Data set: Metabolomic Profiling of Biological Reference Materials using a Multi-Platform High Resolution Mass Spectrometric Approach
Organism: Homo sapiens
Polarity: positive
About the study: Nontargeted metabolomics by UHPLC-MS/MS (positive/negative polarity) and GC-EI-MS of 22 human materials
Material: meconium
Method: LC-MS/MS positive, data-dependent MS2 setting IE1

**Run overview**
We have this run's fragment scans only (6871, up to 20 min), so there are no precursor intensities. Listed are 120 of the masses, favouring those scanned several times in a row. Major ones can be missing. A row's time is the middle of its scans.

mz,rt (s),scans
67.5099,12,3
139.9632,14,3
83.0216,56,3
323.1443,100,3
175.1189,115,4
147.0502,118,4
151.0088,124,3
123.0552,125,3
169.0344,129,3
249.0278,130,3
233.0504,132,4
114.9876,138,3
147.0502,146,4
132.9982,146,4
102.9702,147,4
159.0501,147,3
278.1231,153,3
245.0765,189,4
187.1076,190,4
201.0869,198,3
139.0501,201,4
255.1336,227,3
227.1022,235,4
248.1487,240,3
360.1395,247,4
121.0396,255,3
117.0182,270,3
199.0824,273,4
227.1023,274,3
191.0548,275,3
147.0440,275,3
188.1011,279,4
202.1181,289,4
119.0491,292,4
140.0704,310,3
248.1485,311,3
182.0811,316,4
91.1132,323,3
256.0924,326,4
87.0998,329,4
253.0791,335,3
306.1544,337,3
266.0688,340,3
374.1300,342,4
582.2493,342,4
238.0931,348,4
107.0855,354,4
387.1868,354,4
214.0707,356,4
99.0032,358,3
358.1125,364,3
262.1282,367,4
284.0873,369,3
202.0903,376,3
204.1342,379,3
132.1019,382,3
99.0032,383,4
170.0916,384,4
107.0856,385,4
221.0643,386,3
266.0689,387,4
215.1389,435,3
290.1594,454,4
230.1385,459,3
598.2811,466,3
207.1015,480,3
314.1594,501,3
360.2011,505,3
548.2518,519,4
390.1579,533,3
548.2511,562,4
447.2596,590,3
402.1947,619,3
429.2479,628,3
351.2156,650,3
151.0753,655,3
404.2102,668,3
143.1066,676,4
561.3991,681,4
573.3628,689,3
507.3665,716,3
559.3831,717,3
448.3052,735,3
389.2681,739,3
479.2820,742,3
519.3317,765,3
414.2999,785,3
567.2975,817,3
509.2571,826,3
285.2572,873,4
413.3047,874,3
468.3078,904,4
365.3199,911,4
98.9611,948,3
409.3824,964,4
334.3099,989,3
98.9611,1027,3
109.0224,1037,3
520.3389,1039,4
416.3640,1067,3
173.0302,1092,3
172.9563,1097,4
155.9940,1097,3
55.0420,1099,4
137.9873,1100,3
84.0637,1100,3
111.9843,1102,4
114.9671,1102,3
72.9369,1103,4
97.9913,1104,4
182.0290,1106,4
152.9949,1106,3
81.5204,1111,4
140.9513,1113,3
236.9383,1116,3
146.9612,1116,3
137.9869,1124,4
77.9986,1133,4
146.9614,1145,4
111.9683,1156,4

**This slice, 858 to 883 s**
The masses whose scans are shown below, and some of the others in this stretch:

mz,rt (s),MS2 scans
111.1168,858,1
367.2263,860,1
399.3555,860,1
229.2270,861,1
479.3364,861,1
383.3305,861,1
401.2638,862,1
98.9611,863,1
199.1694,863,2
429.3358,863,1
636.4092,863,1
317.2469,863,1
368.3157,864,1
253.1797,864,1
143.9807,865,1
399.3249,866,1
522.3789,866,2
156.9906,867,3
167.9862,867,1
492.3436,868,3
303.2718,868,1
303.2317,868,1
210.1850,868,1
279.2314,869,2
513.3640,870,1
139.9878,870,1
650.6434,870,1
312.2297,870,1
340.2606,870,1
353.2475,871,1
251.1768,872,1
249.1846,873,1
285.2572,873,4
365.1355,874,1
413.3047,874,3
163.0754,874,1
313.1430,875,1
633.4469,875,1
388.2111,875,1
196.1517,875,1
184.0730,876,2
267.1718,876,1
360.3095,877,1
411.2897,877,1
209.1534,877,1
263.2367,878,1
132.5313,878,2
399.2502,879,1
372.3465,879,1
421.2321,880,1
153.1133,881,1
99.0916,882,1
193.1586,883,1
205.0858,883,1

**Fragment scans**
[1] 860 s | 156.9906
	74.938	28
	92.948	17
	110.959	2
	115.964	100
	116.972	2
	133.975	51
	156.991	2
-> Reads as inorganic or metal-containing ion. (p = 0.80)

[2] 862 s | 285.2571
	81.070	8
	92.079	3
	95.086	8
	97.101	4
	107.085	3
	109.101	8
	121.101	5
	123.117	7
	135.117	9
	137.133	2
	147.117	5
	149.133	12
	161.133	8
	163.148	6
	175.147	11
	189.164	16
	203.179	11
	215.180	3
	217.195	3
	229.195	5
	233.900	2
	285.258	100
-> Ion formula C21H33+; adduct and structure open. (p = 1.00). Likely class: Steroids and steroid derivatives.
Ranked candidates: 23% pregnanediol, CC(O)C1CCC2C3CCC4CC(O)CCC4(C)C3CCC12C as [M+H-2H2O]+; 4% 5alpha-pregnene-3beta-ol, C=CC1CCC2C3CCC4CC(O)CCC4(C)C3CCC12C as [M+H-H2O]+; 73% none of these
Annotated peaks: 285.258: precursor; 229.195: C17H25+ (C4H8 lost); 217.195: C16H25+ (C5H8 lost); 215.180: C16H23+ (C5H10 lost); 203.179: C15H23+ (C6H10 lost); 189.164: C14H21+ (C7H12 lost); 175.147: C13H19+; 163.148: C12H19+; 161.133: C12H17+; 149.133: C11H17+; 147.117: C11H15+; 137.133: C10H17+; 135.117: C10H15+; 123.117: C9H15+; 121.101: C9H13+; 109.101: C8H13+; 107.085: C8H11+; 97.101: C7H13+; 95.086: C7H11+; 81.070: C6H9+

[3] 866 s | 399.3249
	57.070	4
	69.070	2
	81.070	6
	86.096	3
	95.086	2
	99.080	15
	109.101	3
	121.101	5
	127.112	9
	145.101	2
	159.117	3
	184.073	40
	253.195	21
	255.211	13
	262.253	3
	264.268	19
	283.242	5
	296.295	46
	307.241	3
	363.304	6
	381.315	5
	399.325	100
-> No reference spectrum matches. Formula: undetermined. Losses from the precursor: H2O to 381.315, 2 H2O to 363.304. Low-mass fragments fit 159.117 C12H15+, 145.101 C11H13+, 127.112 C8H15O+, 121.101 C9H13+, 109.101 C8H13+, 99.080 C6H11O+, 95.086 C7H11+, 86.096 C5H12N+, 81.070 C6H9+, 57.070 C4H9+.

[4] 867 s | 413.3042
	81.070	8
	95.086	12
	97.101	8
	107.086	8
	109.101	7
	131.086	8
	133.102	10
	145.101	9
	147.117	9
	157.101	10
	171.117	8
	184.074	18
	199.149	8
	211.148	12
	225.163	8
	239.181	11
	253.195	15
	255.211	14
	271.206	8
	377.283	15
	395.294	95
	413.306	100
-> Ion formula C27H41O3+; adduct and structure open. (p = 1.00). Likely class: Steroids and steroid derivatives.
Annotated peaks: 413.306: precursor; 395.294: C27H39O2+ (H2O lost); 377.283: C27H37O+ (2 H2O lost); 271.206: C19H27O+; 255.211: C19H27+; 253.195: C19H25+; 225.163: C17H21+; 211.148: C16H19+; 199.149: C15H19+; 171.117: C13H15+; 157.101: C12H13+; 147.117: C11H15+; 145.101: C11H13+; 133.102: C10H13+; 131.086: C10H11+; 109.101: C8H13+; 107.086: C8H11+; 97.101: C7H13+; 95.086: C7H11+; 81.070: C6H9+

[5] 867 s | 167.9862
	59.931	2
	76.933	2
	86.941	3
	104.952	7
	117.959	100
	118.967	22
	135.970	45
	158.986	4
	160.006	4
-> Reads as inorganic or metal-containing ion. (p = 0.80)

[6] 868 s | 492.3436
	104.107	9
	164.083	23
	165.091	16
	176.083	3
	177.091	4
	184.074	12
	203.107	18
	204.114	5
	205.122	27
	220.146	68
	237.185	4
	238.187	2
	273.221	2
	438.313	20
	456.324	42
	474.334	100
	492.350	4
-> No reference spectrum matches. Ranked ion formulas (unconfirmed): C25H51NO6P+ 0.77; C27H46N3O5+ 0.18. If right, neutral C25H50NO6P, [M+H]+. Assuming C25H51NO6P+: assigned product ions: 474.334 C25H49NO5P+, 456.324 C25H47NO4P+, 438.313 C25H45NO3P+, 237.185 C15H25O2+, 205.122 C13H17O2+, 203.107 C13H15O2+, 184.074 C5H15NO4P+, 177.091 C11H13O2+, 165.091 C10H13O2+, 104.107 C5H14NO+. Losses from the precursor: H2O to 474.334, 2 H2O to 456.324, 3 H2O to 438.313.

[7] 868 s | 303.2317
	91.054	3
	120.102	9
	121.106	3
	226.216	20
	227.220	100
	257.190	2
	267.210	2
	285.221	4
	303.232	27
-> Ion formula probably C20H31O2+. Much of the strong signal is not assigned to this ion.

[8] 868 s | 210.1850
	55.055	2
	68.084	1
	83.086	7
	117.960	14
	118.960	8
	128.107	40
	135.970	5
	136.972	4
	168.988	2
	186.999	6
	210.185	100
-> Ion formula probably C13H24NO+. This spectrum alone may not be enough to confirm it. (p = 0.84).
Ranked candidates for C13H23NO [M+H]+: 15% N,N-dicyclohexylformamide, O=CN(C1CCCCC1)C1CCCCC1; 4% N-cyclohexylcyclohexanecarboxamide, O=C(NC1CCCCC1)C1CCCCC1; 81% none of these
Annotated peaks: 210.185: precursor; 128.107: C7H14NO+ (C6H10 lost); 83.086: C6H11+; 55.055: C4H7+

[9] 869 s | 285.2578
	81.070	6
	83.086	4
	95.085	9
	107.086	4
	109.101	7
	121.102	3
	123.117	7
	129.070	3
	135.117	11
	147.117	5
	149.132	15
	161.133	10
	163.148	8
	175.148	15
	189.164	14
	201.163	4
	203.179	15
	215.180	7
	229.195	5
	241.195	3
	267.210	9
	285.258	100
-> [M+H-2H2O]+ of C21H36O2; a weak lead is pregnanediol, CC(O)C1CCC2C3CCC4CC(O)CCC4(C)C3CCC12C or something close to it. (p = 0.69).
Ranked candidates for C21H36O2 [M+H-2H2O]+: 50% pregnanediol, CC(O)C1CCC2C3CCC4CC(O)CCC4(C)C3CCC12C; 50% none of these
Annotated peaks: 285.258: precursor; 241.195: C18H25+ (C3H8 lost); 229.195: C17H25+ (C4H8 lost); 215.180: C16H23+ (C5H10 lost); 203.179: C15H23+ (C6H10 lost); 201.163: C15H21+ (C6H12 lost); 189.164: C14H21+ (C7H12 lost); 175.148: C13H19+; 163.148: C12H19+; 161.133: C12H17+; 149.132: C11H17+; 147.117: C11H15+; 135.117: C10H15+; 129.070: C10H9+; 123.117: C9H15+; 121.102: C9H13+; 109.101: C8H13+; 107.086: C8H11+; 95.085: C7H11+; 83.086: C6H11+; 81.070: C6H9+

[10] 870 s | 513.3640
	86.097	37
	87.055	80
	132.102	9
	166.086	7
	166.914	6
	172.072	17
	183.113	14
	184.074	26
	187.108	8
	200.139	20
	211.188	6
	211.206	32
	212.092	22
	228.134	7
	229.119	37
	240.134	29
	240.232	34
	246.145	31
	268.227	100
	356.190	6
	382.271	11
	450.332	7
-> Likely formula C26H48N4O6 ([M+H]+, ion C26H49N4O6+). (p = 0.98). Likely class: Carboxylic acids and derivatives.
Annotated peaks: 450.332: C25H44N3O4+ (CH5NO2 lost); 382.271: C20H36N3O4+; 268.227: C16H30NO2+; 246.145: C10H20N3O4+; 240.232: C15H30NO+; 240.134: C11H18N3O3+; 229.119: C10H17N2O4+; 228.134: C10H18N3O3+; 212.092: C10H14NO4+; 211.206: C14H27O+; 200.139: C9H18N3O2+; 187.108: C8H15N2O3+; 183.113: C9H15N2O2+; 172.072: C6H10N3O3+; 166.086: C9H12NO2+; 132.102: C6H14NO2+; 87.055: C3H7N2O+; 86.097: C5H12N+

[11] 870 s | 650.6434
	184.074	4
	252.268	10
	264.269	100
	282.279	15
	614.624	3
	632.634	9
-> Lipid: Cer 18:1;O2/24:0 (C42H83NO3, [M+H]+). Double-bond positions are not determined.
Annotated peaks: 632.634: C42H82NO2+ (H2O lost); 282.279: C18H36NO+; 264.269: C18H34N+; 252.268: C17H34N+

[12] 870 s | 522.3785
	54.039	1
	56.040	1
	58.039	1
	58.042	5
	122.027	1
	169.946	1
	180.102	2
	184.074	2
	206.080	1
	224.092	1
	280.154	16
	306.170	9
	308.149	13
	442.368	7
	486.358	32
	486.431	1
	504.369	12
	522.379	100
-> Ion formula probably C30H52NO6+. (p = 0.87).
Ranked candidates for C30H51NO6 [M+H]+: 13% CC(CCC(=O)OCCN1CCOCC1)C1CCC2C3C(O)CC4CC(O)CCC4(C)C3CC(O)C12C; 4% CC(C)C12C(O)CC3C(C(O)CC4CC(O)CCC43C)C1CCC2CCC(=O)OCCN1CCOCC1; 4% CCC1CC(C)CC(C)=CC=CC(OC)C(C(C)C(O)C(C)N)OC(=O)C(OC)=CC(C)=CC(C)C1O; 3% CC(CCC(=O)NCC(=O)OC(C)(C)C)C1CCC2C3C(O)CC4CC(O)CCC4(C)C3CC(O)C12C; 76% none of these
Annotated peaks: 522.379: precursor; 504.369: C30H50NO5+ (H2O lost); 486.358: C30H48NO4+ (2 H2O lost); 442.368: C29H48NO2+ (CH4O4 lost); 308.149: C16H22NO5+; 306.170: C17H24NO4+; 280.154: C15H22NO4+; 180.102: C10H14NO2+

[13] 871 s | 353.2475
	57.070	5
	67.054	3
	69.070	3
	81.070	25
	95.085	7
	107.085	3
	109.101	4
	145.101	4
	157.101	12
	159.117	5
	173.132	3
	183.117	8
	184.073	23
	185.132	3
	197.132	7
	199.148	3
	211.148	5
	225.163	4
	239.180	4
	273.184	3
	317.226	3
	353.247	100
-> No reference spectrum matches. Formula: undetermined. Losses from the precursor: 2 H2O to 317.226. Low-mass fragments fit 173.132 C13H17+, 159.117 C12H15+, 157.101 C12H13+, 145.101 C11H13+, 109.101 C8H13+, 107.085 C8H11+, 95.085 C7H11+, 81.070 C6H9+, 69.070 C5H9+, 67.054 C5H7+, 57.070 C4H9+.

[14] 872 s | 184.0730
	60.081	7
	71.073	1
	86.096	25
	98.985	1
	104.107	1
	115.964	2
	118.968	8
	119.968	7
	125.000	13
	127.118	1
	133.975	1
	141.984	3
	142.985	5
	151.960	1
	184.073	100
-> Ion formula C5H15NO4P+; adduct and structure open. (p = 1.00). Likely class: Organonitrogen compounds.
Annotated peaks: 184.073: precursor; 125.000: C2H6O4P+ (C3H9N lost); 86.096: C5H12N+ (H3PO4 lost); 60.081: C3H10N+

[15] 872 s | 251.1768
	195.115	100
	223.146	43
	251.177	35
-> Likely formula C12H27O3P ([M+H]+, ion C12H28O3P+). (p = 0.94). Likely class: Organic phosphonic acids and derivatives.
Ranked candidates for C12H27O3P [M+H]+: 48% 1-diethoxyphosphoryloctane, CCCCCCCCP(=O)(OCC)OCC; 52% none of these
Annotated peaks: 251.177: precursor; 223.146: C10H24O3P+ (C2H4 lost); 195.115: C8H20O3P+ (C4H8 lost)

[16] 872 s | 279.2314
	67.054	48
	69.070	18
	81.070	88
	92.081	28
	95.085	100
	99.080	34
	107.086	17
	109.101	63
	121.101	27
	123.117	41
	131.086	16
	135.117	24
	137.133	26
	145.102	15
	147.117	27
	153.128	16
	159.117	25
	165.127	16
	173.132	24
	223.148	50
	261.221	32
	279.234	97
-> Ion formula C18H31O2+; adduct and structure open. (p = 1.00).
Annotated peaks: 279.234: precursor; 261.221: C18H29O+ (H2O lost); 165.127: C11H17O+; 153.128: C10H17O+; 147.117: C11H15+; 145.102: C11H13+; 137.133: C10H17+; 135.117: C10H15+; 131.086: C10H11+; 123.117: C9H15+; 121.101: C9H13+; 109.101: C8H13+; 107.086: C8H11+; 99.080: C6H11O+; 95.085: C7H11+; 81.070: C6H9+; 69.070: C5H9+; 67.054: C5H7+

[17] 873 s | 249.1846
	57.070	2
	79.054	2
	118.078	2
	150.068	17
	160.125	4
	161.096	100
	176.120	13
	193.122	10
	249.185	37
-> Ion formula C16H25O2+; adduct and structure open. (p = 0.96).
Annotated peaks: 249.185: precursor; 193.122: C12H17O2+ (C4H8 lost); 176.120: C12H16O+•; 161.096: C11H13O+ (C5H12O lost); 150.068: C9H10O2+•

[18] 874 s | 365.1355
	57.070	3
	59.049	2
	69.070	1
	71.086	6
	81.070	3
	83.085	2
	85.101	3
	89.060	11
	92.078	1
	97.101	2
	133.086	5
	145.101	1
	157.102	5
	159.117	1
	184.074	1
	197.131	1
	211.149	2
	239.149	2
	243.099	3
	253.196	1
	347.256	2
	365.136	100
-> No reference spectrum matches. Ranked ion formulas (unconfirmed): C15H26O8P+ 0.60; C17H26KO6+ 0.15. If right, neutral C15H25O8P, [M+H]+. Assuming C15H26O8P+: assigned product ions: 243.099 C8H20O6P+, 159.117 C12H15+, 157.102 C12H13+, 145.101 C11H13+, 133.086 C6H13O3+, 97.101 C7H13+, 89.060 C4H9O2+, 85.101 C6H13+, 83.085 C6H11+, 81.070 C6H9+, 71.086 C5H11+, 69.070 C5H9+, 59.049 C3H7O+, 57.070 C4H9+.

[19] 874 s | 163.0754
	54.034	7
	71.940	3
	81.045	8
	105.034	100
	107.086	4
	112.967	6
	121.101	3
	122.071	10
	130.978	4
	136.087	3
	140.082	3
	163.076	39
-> Likely formula C10H10O2 ([M+H]+, ion C10H11O2+). (p = 0.84).
Ranked candidates for C10H10O2 [M+H]+: 16% 3-methyl-2,4-benzodioxepine, CC1OC=c2ccccc2=CO1; 16% Benzoylacetone, CC(=O)CC(=O)c1ccccc1; 15% Allyl benzoate, C=CCOC(=O)c1ccccc1; 53% none of these
Annotated peaks: 163.076: precursor; 105.034: C7H5O+ (C3H6O lost)

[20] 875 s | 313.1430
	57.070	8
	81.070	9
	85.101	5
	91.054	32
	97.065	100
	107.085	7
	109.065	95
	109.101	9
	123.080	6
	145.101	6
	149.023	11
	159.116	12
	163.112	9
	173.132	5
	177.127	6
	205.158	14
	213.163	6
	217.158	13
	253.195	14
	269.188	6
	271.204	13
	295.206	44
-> Likely formula C19H20O4 ([M+H]+, ion C19H21O4+). (p = 0.85).
Ranked candidates for C19H20O4 [M+H]+: 17% Benzyl butyl phthalate, CCCCOC(=O)c1ccccc1C(=O)OCc1ccccc1; 83% none of these
Annotated peaks: 213.163: C16H21+ (C3O4 lost); 177.127: C12H17O+; 173.132: C13H17+; 163.112: C11H15O+; 159.116: C12H15+; 149.023: C8H5O3+; 145.101: C11H13+; 123.080: C8H11O+; 109.101: C8H13+; 109.065: C7H9O+; 107.085: C8H11+; 97.065: C6H9O+; 91.054: C7H7+; 85.101: C6H13+; 81.070: C6H9+; 57.070: C4H9+

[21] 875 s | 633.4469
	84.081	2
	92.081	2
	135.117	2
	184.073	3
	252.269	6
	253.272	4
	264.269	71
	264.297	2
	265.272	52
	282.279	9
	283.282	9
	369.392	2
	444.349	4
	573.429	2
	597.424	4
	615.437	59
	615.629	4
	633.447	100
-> Ion formula probably C36H61N2O7+. (p = 0.79).
Annotated peaks: 633.447: precursor; 615.437: C36H59N2O6+ (H2O lost); 597.424: C36H57N2O5+ (2 H2O lost); 444.349: C28H46NO3+; 282.279: C18H36NO+; 264.269: C18H34N+; 252.269: C17H34N+

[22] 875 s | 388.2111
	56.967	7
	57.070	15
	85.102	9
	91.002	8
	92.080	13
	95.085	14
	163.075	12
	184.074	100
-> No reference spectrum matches. Ranked ion formulas (unconfirmed): C22H30NO5+ 0.59. Assuming C22H30NO5+: fragments: 163.075 C10H11O2+, 95.085 C7H11+, 91.002 C2H3O4+, 85.102 C6H13+, 57.070 C4H9+.

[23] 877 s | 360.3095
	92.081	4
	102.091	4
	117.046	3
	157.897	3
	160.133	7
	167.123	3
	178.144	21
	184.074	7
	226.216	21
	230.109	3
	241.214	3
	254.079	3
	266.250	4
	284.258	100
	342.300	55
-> Likely formula C20H41NO4 ([M+H]+, ion C20H42NO4+). (p = 0.85). Likely class: Fatty Acyls.
Annotated peaks: 342.300: C20H40NO3+ (H2O lost); 284.258: C17H34NO2+ (C3H8O2 lost); 226.216: C14H28NO+; 178.144: C8H20NO3+; 160.133: C8H18NO2+; 102.091: C5H12NO+

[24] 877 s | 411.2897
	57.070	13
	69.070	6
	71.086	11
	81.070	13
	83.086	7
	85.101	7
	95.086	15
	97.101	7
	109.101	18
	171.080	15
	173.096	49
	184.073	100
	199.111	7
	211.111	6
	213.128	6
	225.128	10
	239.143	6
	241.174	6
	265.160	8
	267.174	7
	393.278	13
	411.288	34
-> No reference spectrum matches. Formula: undetermined. Low-mass fragments fit 109.101 C8H13+, 97.101 C7H13+, 95.086 C7H11+, 85.101 C6H13+, 83.086 C6H11+, 81.070 C6H9+, 71.086 C5H11+, 69.070 C5H9+, 57.070 C4H9+.

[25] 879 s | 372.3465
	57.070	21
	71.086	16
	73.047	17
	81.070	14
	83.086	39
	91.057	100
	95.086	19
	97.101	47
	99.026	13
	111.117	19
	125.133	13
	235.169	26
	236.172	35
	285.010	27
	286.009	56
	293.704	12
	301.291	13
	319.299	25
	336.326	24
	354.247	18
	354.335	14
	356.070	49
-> Ion formula probably C22H46NO3+. This spectrum alone may not be enough to confirm it.

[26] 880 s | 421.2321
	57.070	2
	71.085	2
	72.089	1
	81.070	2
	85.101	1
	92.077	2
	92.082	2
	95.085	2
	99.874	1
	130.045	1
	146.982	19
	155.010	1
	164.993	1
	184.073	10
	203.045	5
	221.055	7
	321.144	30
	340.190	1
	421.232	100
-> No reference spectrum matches. Ranked ion formulas (unconfirmed): C18H39NaO7P+ 0.82. If right, neutral C18H39O7P, [M+Na]+. Assuming C18H39NaO7P+: peaks explained: 321.144 C12H27NaO6P+, 221.055 C6H15NaO5P+, 203.045 C6H13NaO4P+, 146.982 C2H5NaO4P+, 95.085 C7H11+, 81.070 C6H9+, 71.085 C5H11+, 57.070 C4H9+.

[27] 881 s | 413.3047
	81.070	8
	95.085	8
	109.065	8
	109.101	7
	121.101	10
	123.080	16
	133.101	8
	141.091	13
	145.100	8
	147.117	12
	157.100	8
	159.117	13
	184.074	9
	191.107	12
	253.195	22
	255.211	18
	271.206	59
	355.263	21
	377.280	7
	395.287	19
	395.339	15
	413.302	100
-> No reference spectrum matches. Ranked ion formulas (unconfirmed): C27H41O3+ 0.71. Assuming C27H41O3+: fragment formulas: 355.263 C24H35O2+, 271.206 C19H27O+, 255.211 C19H27+, 253.195 C19H25+, 191.107 C12H15O2+, 159.117 C12H15+, 157.100 C12H13+, 147.117 C11H15+, 145.100 C11H13+, 141.091 C8H13O2+, 133.101 C10H13+, 123.080 C8H11O+, 121.101 C9H13+, 109.101 C8H13+, 109.065 C7H9O+, 95.085 C7H11+, 81.070 C6H9+.

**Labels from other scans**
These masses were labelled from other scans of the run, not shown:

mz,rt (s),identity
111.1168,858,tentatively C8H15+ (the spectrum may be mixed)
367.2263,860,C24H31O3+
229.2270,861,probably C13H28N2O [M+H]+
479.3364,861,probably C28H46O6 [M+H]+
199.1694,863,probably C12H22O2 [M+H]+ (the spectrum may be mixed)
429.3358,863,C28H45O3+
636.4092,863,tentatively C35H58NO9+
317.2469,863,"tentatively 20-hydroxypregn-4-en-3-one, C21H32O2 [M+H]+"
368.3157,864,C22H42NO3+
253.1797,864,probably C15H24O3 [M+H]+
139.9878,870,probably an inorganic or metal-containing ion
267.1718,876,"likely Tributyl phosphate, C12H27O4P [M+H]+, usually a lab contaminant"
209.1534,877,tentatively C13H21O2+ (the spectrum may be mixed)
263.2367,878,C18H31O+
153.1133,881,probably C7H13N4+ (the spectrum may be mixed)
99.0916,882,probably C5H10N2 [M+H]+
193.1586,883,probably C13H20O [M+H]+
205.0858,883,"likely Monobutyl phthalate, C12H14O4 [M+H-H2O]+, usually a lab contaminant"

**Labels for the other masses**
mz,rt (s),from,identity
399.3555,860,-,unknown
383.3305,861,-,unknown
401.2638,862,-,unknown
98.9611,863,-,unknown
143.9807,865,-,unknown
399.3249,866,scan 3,unknown
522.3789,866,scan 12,tentatively C30H52NO6+
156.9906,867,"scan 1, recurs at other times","probably an inorganic or metal-containing ion (perhaps background, or a peak's tail)"
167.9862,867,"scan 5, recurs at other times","probably an inorganic or metal-containing ion (perhaps background, or a peak's tail)"
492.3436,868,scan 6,unknown
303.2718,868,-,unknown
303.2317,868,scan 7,tentatively C20H31O2+ (the spectrum may be mixed)
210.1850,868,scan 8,tentatively C13H24NO+
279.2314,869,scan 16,C18H31O2+
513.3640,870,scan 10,probably C26H48N4O6 [M+H]+
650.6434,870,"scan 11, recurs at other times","Cer 18:1;O2/24:0, C42H83NO3 [M+H]+ (perhaps background, or a peak's tail)"
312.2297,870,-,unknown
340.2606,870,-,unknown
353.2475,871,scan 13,unknown
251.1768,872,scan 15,probably C12H27O3P [M+H]+
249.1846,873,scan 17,C16H25O2+
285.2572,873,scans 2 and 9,"tentatively pregnanediol or an isomer, C21H36O2 [M+H-2H2O]+"
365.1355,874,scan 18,unknown
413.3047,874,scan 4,C27H41O3+
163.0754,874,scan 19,probably C10H10O2 [M+H]+
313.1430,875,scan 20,probably C19H20O4 [M+H]+
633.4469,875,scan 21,tentatively C36H61N2O7+
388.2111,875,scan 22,unknown
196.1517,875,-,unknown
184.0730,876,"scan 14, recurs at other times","C5H15NO4P+ (perhaps background, or a peak's tail)"
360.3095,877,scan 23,probably C20H41NO4 [M+H]+
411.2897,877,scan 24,unknown
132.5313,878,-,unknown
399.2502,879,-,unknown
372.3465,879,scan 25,tentatively C22H46NO3+
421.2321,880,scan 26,unknown